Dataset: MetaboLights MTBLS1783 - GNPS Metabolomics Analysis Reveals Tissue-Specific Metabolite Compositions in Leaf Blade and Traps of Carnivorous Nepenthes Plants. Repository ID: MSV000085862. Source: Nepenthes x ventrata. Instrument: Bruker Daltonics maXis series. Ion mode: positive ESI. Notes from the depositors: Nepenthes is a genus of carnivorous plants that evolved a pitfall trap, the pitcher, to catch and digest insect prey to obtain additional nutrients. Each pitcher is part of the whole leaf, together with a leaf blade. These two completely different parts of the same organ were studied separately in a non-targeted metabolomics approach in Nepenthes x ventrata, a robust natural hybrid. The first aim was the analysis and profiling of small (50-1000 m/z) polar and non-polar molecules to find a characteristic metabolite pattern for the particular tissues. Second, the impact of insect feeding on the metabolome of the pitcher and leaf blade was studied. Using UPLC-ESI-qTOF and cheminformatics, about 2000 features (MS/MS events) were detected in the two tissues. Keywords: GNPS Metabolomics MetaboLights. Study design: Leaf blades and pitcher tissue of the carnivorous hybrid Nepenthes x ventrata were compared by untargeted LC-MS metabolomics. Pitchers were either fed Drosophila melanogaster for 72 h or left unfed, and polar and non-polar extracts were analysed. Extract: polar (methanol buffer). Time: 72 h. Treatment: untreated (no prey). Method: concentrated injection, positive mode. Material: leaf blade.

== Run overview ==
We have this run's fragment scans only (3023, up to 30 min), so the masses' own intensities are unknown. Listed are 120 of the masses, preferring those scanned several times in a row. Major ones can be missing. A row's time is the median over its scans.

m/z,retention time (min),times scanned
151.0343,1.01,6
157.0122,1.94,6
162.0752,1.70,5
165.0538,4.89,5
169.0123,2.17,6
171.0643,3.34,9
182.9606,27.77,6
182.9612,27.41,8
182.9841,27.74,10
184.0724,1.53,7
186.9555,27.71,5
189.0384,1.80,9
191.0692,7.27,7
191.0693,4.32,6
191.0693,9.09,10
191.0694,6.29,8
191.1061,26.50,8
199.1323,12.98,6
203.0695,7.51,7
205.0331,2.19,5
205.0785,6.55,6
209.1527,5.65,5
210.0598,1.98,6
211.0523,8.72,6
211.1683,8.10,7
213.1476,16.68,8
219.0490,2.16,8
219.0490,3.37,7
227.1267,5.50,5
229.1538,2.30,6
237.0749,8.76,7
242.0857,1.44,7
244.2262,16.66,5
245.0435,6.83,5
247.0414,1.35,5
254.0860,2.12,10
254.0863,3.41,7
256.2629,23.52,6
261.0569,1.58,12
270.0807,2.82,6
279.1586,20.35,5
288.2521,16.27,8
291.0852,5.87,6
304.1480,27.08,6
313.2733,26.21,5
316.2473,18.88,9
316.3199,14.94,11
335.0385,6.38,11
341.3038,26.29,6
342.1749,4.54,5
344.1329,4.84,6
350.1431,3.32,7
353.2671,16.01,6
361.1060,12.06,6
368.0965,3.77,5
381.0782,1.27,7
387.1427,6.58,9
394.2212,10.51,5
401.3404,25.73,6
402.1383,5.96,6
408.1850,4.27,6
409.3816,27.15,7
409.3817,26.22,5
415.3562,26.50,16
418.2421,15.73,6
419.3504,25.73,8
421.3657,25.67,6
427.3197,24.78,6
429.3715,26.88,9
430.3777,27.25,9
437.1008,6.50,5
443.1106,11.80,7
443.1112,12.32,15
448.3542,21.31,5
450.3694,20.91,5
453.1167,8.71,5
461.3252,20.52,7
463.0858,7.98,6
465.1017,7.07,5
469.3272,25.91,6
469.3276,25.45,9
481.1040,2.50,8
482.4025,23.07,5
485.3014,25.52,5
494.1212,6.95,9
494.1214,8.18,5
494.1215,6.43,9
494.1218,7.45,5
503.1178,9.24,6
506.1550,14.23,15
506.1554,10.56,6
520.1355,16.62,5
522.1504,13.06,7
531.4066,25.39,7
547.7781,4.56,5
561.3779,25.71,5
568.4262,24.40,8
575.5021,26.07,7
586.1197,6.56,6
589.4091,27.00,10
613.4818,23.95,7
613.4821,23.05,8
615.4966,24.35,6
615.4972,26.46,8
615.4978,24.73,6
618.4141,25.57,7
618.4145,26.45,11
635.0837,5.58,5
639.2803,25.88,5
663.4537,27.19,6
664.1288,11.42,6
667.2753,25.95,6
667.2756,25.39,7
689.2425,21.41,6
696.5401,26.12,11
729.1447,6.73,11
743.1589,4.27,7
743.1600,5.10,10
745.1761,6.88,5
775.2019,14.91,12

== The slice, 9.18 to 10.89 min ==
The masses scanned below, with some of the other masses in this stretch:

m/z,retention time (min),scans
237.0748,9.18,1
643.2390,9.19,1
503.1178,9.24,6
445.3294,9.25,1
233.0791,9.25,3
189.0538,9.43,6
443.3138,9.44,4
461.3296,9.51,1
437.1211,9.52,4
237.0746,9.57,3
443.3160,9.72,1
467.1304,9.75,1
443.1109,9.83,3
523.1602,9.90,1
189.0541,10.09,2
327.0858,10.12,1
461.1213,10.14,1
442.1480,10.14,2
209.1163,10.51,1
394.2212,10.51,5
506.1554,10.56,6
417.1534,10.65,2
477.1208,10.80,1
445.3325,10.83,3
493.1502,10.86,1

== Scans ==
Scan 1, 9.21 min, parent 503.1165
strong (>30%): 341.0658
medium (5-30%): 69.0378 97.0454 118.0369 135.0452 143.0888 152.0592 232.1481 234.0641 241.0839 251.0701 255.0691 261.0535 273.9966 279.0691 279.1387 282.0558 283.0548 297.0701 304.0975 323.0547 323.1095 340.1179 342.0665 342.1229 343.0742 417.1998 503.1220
Ion formula probably C24H23O12+. A better scan would help confirm this.
Assigned peaks:
m/z 503.1220 C24H23O12+ (precursor)
m/z 341.0658 C18H13O7+
m/z 323.0547 C18H11O6+
m/z 279.1387 C19H19O2+
m/z 279.0691 C10H15O9+
m/z 261.0535 C17H9O3+
m/z 255.0691 C8H15O9+
m/z 251.0701 C16H11O3+
Structure candidates for C24H22O12 [M+H]+, most likely first:
O=C(O)C1=CC2=C(OC3OC(CO)C(O)C(O)C3O)C(c3ccc(O)cc3)Oc3cc(O)cc(c32)O1 (0.10)
Cc1cc2c(OC3OC(CO)C(O)C(O)C3O)c(-c3cc(O)c(O)c(O)c3)oc3cc(=O)cc(o1)c32 (0.09)
other (0.81)

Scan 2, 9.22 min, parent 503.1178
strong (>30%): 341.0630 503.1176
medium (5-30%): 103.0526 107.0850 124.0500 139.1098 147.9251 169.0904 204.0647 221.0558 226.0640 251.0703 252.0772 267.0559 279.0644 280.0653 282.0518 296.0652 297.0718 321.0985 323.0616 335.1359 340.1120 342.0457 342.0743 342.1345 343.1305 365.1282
Ion formula probably C24H23O12+. A better scan would help confirm this.
Assigned peaks:
m/z 503.1176 C24H23O12+ (precursor)
m/z 342.0743 C18H14O7+•
m/z 341.0630 C18H13O7+
m/z 323.0616 C11H15O11+
m/z 282.0518 C16H10O5+•
m/z 279.0644 C17H11O4+
m/z 251.0703 C16H11O3+
m/z 107.0850 C8H11+
Structure candidates for C24H22O12 [M+H]+, most likely first:
O=C(O)C1=CC2=C(OC3OC(CO)C(O)C(O)C3O)C(c3ccc(O)cc3)Oc3cc(O)cc(c32)O1 (0.10)
Cc1cc2c(OC3OC(CO)C(O)C(O)C3O)c(-c3cc(O)c(O)c(O)c3)oc3cc(=O)cc(o1)c32 (0.09)
other (0.81)

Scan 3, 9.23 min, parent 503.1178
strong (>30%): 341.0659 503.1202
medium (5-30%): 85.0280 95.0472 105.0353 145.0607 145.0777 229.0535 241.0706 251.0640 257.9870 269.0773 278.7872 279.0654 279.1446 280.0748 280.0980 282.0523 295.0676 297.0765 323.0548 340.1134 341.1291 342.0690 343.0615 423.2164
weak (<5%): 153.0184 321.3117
Ion formula probably C24H23O12+. A better scan would help confirm this.
Assigned peaks:
m/z 503.1202 C24H23O12+ (precursor)
m/z 341.0659 C18H13O7+
m/z 323.0548 C18H11O6+
m/z 297.0765 C17H13O5+
m/z 282.0523 C16H10O5+•
m/z 279.0654 C17H11O4+
m/z 241.0706 C11H13O6+
m/z 153.0184 C7H5O4+
m/z 85.0280 C4H5O2+
Structure candidates for C24H22O12 [M+H]+, most likely first:
O=C(O)C1=CC2=C(OC3OC(CO)C(O)C(O)C3O)C(c3ccc(O)cc3)Oc3cc(O)cc(c32)O1 (0.10)
Cc1cc2c(OC3OC(CO)C(O)C(O)C3O)c(-c3cc(O)c(O)c(O)c3)oc3cc(=O)cc(o1)c32 (0.09)
other (0.81)

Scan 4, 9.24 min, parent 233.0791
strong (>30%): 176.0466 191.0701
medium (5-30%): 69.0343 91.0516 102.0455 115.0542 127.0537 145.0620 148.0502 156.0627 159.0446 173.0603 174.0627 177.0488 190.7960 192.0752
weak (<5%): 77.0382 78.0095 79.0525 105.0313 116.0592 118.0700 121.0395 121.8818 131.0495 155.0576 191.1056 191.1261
C13H13O4+; most likely C13H12O4 as [M+H]+. No structure assigned. A better scan would help confirm this.
Assigned peaks:
m/z 191.0701 C11H11O3+ loss of C2H2O
m/z 176.0466 C10H8O3+•
m/z 159.0446 C10H7O2+ loss of C3H6O2
m/z 131.0495 C9H7O+
m/z 127.0537 C10H7+
m/z 115.0542 C9H7+
m/z 77.0382 C6H5+
m/z 69.0343 C4H5O+

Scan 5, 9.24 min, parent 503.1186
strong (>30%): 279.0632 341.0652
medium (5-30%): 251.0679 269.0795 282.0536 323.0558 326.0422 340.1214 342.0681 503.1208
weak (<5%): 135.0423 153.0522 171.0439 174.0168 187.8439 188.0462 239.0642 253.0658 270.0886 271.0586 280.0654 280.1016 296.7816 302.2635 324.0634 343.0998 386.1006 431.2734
Ion formula probably C24H23O12+. A better scan would help confirm this.
Assigned peaks:
m/z 503.1208 C24H23O12+ (precursor)
m/z 341.0652 C18H13O7+
m/z 323.0558 C18H11O6+
m/z 279.0632 C17H11O4+
m/z 271.0586 C15H11O5+
m/z 269.0795 C16H13O4+
Structure candidates for C24H22O12 [M+H]+, most likely first:
O=C(O)C1=CC2=C(OC3OC(CO)C(O)C(O)C3O)C(c3ccc(O)cc3)Oc3cc(O)cc(c32)O1 (0.10)
Cc1cc2c(OC3OC(CO)C(O)C(O)C3O)c(-c3cc(O)c(O)c(O)c3)oc3cc(=O)cc(o1)c32 (0.09)
other (0.81)

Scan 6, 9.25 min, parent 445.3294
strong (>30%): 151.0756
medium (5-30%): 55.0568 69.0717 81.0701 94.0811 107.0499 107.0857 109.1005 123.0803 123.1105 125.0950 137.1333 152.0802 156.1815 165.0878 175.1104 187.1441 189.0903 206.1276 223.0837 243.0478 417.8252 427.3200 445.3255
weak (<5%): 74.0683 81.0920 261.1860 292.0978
The ion is C28H45O4+.
Assigned peaks:
m/z 445.3255 C28H45O4+ (precursor)
m/z 427.3200 C28H43O3+ loss of H2O
m/z 189.0903 C12H13O2+
m/z 175.1104 C12H15O+
m/z 151.0756 C9H11O2+
m/z 125.0950 C8H13O+
m/z 123.0803 C8H11O+
m/z 109.1005 C8H13+
m/z 107.0857 C8H11+
m/z 107.0499 C7H7O+
m/z 81.0701 C6H9+

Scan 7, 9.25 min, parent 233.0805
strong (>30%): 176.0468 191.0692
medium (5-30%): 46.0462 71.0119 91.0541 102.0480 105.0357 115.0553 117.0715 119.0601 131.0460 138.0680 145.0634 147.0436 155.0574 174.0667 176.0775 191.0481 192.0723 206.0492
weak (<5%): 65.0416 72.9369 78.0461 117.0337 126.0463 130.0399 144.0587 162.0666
C13H13O4+; most likely C13H12O4 as [M+H]+. No structure assigned. A better scan would help confirm this.
Assigned peaks:
m/z 191.0692 C11H11O3+ loss of C2H2O
m/z 176.0468 C10H8O3+•
m/z 147.0436 C9H7O2+ loss of C4H6O2
m/z 117.0337 C8H5O+
m/z 91.0541 C7H7+
m/z 71.0119 C3H3O2+

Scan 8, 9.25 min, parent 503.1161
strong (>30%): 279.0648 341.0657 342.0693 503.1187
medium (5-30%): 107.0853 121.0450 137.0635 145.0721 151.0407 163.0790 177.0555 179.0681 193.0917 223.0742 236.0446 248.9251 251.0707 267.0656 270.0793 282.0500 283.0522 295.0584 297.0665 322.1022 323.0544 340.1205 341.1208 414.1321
Ion formula probably C24H23O12+.
Assigned peaks:
m/z 503.1187 C24H23O12+ (precursor)
m/z 341.0657 C18H13O7+
m/z 323.0544 C18H11O6+
m/z 295.0584 C17H11O5+
m/z 279.0648 C17H11O4+
m/z 267.0656 C16H11O4+
m/z 251.0707 C16H11O3+
m/z 223.0742 C15H11O2+
m/z 107.0853 C8H11+
Structure candidates for C24H22O12 [M+H]+, most likely first:
O=C(O)C1=CC2=C(OC3OC(CO)C(O)C(O)C3O)C(c3ccc(O)cc3)Oc3cc(O)cc(c32)O1 (0.20)
O=C(O)CC(=O)c1cc2c(=O)c(-c3ccc(O)cc3)coc2cc1OC1OC(CO)C(O)C(O)C1O (0.04)
other (0.76)

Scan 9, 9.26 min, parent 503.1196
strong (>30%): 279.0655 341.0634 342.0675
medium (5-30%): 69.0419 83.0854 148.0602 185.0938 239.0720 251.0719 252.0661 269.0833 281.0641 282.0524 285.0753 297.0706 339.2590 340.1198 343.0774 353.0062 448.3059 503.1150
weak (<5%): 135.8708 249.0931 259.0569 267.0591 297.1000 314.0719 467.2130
Ion formula probably C24H23O12+. A better scan would help confirm this.
Assigned peaks:
m/z 503.1150 C24H23O12+ (precursor)
m/z 341.0634 C18H13O7+
m/z 285.0753 C16H13O5+
m/z 282.0524 C16H10O5+•
m/z 281.0641 C13H13O7+
m/z 279.0655 C17H11O4+
m/z 83.0854 C6H11+
Structure candidates for C24H22O12 [M+H]+, most likely first:
O=C(O)C1=CC2=C(OC3OC(CO)C(O)C(O)C3O)C(c3ccc(O)cc3)Oc3cc(O)cc(c32)O1 (0.10)
Cc1cc2c(OC3OC(CO)C(O)C(O)C3O)c(-c3cc(O)c(O)c(O)c3)oc3cc(=O)cc(o1)c32 (0.09)
other (0.81)

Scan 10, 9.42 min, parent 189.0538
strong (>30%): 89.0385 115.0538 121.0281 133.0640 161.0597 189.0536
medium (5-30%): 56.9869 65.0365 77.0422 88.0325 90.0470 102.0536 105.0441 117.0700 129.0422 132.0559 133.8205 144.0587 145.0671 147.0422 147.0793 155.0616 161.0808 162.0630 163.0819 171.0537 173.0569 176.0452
[M+H]+ of C11H8O3; a weak lead is Plumbagin, CC1=CC(=O)c2c(O)cccc2C1=O or something close to it.
Assigned peaks:
m/z 189.0536 C11H9O3+ (precursor)
m/z 161.0597 C10H9O2+ loss of CO
m/z 133.0640 C9H9O+ loss of C2O2
m/z 121.0281 C7H5O2+ loss of C4H4O
m/z 117.0700 C9H9+ loss of C2O3
m/z 115.0538 C9H7+ loss of C2H2O3
m/z 90.0470 C7H6+•
m/z 89.0385 C7H5+
Structure candidates for C11H8O3 [M+H]+, most likely first:
Plumbagin, CC1=CC(=O)c2c(O)cccc2C1=O (0.32)
Isoplumbagin, CC1=CC(=O)c2cccc(O)c2C1=O (0.07)
other (0.61)

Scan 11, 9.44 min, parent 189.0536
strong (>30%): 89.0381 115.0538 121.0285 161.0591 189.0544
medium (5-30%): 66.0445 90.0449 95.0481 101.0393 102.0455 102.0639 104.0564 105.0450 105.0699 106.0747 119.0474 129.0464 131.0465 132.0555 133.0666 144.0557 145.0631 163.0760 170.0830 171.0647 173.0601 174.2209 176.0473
[M+H]+ of C11H8O3; a weak lead is Plumbagin, CC1=CC(=O)c2c(O)cccc2C1=O or something close to it.
Assigned peaks:
m/z 189.0544 C11H9O3+ (precursor)
m/z 176.0473 C10H8O3+•
m/z 161.0591 C10H9O2+ loss of CO
m/z 144.0557 C10H8O+•
m/z 121.0285 C7H5O2+ loss of C4H4O
m/z 115.0538 C9H7+ loss of C2H2O3
m/z 105.0699 C8H9+ loss of C3O3
m/z 102.0455 C8H6+•
m/z 101.0393 C8H5+ loss of C3H4O3
m/z 89.0381 C7H5+
Structure candidates for C11H8O3 [M+H]+, most likely first:
Plumbagin, CC1=CC(=O)c2c(O)cccc2C1=O (0.30)
Isoplumbagin, CC1=CC(=O)c2cccc(O)c2C1=O (0.07)
other (0.63)

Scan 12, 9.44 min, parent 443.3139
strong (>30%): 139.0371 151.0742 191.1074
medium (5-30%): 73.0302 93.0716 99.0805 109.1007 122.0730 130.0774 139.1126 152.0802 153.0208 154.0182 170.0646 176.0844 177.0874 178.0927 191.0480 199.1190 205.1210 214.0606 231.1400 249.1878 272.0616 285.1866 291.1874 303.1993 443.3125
Ion formula probably C28H43O4+.

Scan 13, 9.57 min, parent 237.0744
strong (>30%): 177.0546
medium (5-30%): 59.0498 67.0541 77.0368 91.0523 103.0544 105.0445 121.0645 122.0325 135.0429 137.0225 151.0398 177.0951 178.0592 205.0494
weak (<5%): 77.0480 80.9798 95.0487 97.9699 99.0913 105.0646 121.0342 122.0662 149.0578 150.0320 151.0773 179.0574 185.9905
C12H13O5+; most likely C12H12O5 as [M+H]+. No structure assigned.
Assigned peaks:
m/z 205.0494 C11H9O4+ loss of CH4O
m/z 177.0546 C10H9O3+ loss of C2H4O2
m/z 137.0225 C7H5O3+
m/z 135.0429 C8H7O2+
m/z 121.0645 C8H9O+
m/z 103.0544 C8H7+
m/z 95.0487 C6H7O+
m/z 67.0541 C5H7+
m/z 59.0498 C3H7O+

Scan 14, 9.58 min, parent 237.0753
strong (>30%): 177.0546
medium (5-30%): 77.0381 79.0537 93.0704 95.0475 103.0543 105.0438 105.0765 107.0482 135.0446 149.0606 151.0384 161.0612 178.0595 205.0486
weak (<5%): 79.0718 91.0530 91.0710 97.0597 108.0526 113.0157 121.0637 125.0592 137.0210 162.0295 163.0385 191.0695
C12H13O5+; most likely C12H12O5 as [M+H]+. No structure assigned.
Assigned peaks:
m/z 205.0486 C11H9O4+ loss of CH4O
m/z 191.0695 C11H11O3+ loss of CH2O2
m/z 177.0546 C10H9O3+ loss of C2H4O2
m/z 163.0385 C9H7O3+ loss of C3H6O2
m/z 151.0384 C8H7O3+ loss of C4H6O2
m/z 135.0446 C8H7O2+
m/z 107.0482 C7H7O+
m/z 103.0543 C8H7+
m/z 93.0704 C7H9+
m/z 79.0537 C6H7+
m/z 77.0381 C6H5+

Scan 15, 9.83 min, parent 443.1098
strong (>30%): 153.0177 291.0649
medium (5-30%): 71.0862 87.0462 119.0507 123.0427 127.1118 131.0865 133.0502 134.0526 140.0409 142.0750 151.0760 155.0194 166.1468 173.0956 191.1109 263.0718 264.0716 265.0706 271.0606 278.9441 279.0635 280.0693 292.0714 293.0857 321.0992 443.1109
Fragments with one fitting formula: 127.1118 C8H15O+, 71.0862 C5H11+. No formula scored well. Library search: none.

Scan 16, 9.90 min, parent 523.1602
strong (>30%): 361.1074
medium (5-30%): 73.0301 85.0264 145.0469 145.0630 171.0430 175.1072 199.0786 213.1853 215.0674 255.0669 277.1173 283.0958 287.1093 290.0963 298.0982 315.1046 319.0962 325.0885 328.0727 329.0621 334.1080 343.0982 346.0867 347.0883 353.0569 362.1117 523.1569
Ion formula probably C28H27O10+. A better scan would help confirm this.

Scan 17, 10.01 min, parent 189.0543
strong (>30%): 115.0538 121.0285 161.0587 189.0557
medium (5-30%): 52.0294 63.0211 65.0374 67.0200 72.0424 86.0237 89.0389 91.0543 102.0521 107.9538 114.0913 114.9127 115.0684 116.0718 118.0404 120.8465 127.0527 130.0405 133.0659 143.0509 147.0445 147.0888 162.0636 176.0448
C11H9O3+; most likely C11H8O3 as [M+H]+. No structure assigned. A better scan would help confirm this.
Assigned peaks:
m/z 189.0557 C11H9O3+ (precursor)
m/z 161.0587 C10H9O2+ loss of CO
m/z 147.0445 C9H7O2+ loss of C2H2O
m/z 130.0405 C9H6O+•
m/z 121.0285 C7H5O2+ loss of C4H4O
m/z 118.0404 C8H6O+•
m/z 115.0538 C9H7+ loss of C2H2O3
m/z 91.0543 C7H7+ loss of C4H2O3
m/z 89.0389 C7H5+
Structure candidates for C11H8O3 [M+H]+, most likely first:
7-Methyljuglone, Cc1cc(O)c2c(c1)C(=O)C=CC2=O (0.19)
Phthiocol, CC1=C(O)c2ccccc2C(=O)C1=O (0.12)
Plumbagin, CC1=CC(=O)c2c(O)cccc2C1=O (0.08)
Isoplumbagin, CC1=CC(=O)c2cccc(O)c2C1=O (0.06)
other (0.55)

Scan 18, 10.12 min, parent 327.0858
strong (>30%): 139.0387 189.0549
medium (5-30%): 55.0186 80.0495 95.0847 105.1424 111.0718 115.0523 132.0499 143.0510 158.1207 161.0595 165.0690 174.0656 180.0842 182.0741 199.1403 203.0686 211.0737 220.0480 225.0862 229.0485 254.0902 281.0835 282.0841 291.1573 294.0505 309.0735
The ion is C18H15O6+.
Assigned peaks:
m/z 309.0735 C18H13O5+ loss of H2O
m/z 294.0505 C17H10O5+•
m/z 229.0485 C13H9O4+ loss of C5H6O2
m/z 189.0549 C11H9O3+
m/z 165.0690 C13H9+
m/z 161.0595 C10H9O2+
m/z 139.0387 C7H7O3+
m/z 55.0186 C3H3O+

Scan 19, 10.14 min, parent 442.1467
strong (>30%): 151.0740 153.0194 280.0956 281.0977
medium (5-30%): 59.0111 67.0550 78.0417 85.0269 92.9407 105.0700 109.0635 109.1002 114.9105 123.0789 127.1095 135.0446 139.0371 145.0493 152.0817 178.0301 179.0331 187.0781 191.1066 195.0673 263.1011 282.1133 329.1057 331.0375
Precursor loses C6H10O5 to 280.0956. Fragments with one fitting formula: 109.1002 C8H13+, 105.0700 C8H9+. No formula scored well. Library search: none.

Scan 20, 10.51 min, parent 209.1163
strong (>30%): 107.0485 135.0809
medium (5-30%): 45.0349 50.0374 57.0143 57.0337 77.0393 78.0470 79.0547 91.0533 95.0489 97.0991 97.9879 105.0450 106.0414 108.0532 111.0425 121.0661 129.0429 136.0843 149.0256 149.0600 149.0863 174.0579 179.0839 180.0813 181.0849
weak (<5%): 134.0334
The ion is C12H17O3+. Possibly formed in the source.
Assigned peaks:
m/z 181.0849 C10H13O3+ loss of C2H4
m/z 149.0600 C9H9O2+ loss of C3H8O
m/z 135.0809 C9H11O+ loss of C3H6O2
m/z 107.0485 C7H7O+
m/z 106.0414 C7H6O+•
m/z 95.0489 C6H7O+
m/z 91.0533 C7H7+
m/z 79.0547 C6H7+
m/z 77.0393 C6H5+
m/z 57.0337 C3H5O+

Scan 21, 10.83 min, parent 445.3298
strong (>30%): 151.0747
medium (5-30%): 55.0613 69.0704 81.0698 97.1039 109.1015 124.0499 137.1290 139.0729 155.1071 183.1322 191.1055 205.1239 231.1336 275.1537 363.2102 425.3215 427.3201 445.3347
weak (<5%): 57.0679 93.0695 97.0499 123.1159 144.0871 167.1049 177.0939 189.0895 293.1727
The ion is C28H45O4+. Class: Prenol lipids.
Assigned peaks:
m/z 445.3347 C28H45O4+ (precursor)
m/z 427.3201 C28H43O3+ loss of H2O
m/z 293.1727 C17H25O4+
m/z 191.1055 C12H15O2+
m/z 155.1071 C9H15O2+
m/z 151.0747 C9H11O2+
m/z 123.1159 C9H15+
m/z 109.1015 C8H13+
m/z 93.0695 C7H9+
m/z 81.0698 C6H9+
m/z 69.0704 C5H9+

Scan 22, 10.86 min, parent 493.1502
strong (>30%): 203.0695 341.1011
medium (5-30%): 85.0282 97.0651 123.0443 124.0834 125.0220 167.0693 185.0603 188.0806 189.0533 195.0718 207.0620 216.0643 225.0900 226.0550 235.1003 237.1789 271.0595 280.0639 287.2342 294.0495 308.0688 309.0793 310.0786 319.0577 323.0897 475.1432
Fragments with one fitting formula: 123.0443 C7H7O2+, 97.0651 C6H9O+, 85.0282 C4H5O2+. No formula scored well. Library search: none.

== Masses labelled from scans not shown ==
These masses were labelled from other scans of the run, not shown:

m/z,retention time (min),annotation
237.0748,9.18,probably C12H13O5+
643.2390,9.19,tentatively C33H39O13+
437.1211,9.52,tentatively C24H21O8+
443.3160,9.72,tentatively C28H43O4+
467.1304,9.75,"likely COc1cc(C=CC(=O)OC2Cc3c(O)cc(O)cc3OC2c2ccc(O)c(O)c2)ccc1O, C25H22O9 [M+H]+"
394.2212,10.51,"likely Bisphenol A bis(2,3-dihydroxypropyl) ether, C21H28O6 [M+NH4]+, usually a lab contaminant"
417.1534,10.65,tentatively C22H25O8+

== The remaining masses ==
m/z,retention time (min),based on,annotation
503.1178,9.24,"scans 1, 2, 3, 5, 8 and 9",tentatively C24H23O12+
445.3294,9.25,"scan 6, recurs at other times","C28H45O4+ (perhaps background, or a peak's tail)"
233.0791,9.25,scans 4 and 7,probably C13H12O4 [M+H]+
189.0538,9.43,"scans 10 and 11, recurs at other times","tentatively Plumbagin or an isomer, C11H8O3 [M+H]+ (perhaps background, or a peak's tail)"
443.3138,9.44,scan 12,tentatively C28H43O4+
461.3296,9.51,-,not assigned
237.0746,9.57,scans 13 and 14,probably C12H12O5 [M+H]+
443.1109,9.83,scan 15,not assigned
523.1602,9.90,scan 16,tentatively C28H27O10+
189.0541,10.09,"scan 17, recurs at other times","probably C11H8O3 [M+H]+ (perhaps background, or a peak's tail)"
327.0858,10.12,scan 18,C18H15O6+
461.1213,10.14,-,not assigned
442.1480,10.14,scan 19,not assigned
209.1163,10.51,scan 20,C12H17O3+
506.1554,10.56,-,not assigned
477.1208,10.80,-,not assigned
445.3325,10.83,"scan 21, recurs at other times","C28H45O4+ (perhaps background, or a peak's tail)"
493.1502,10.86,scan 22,not assigned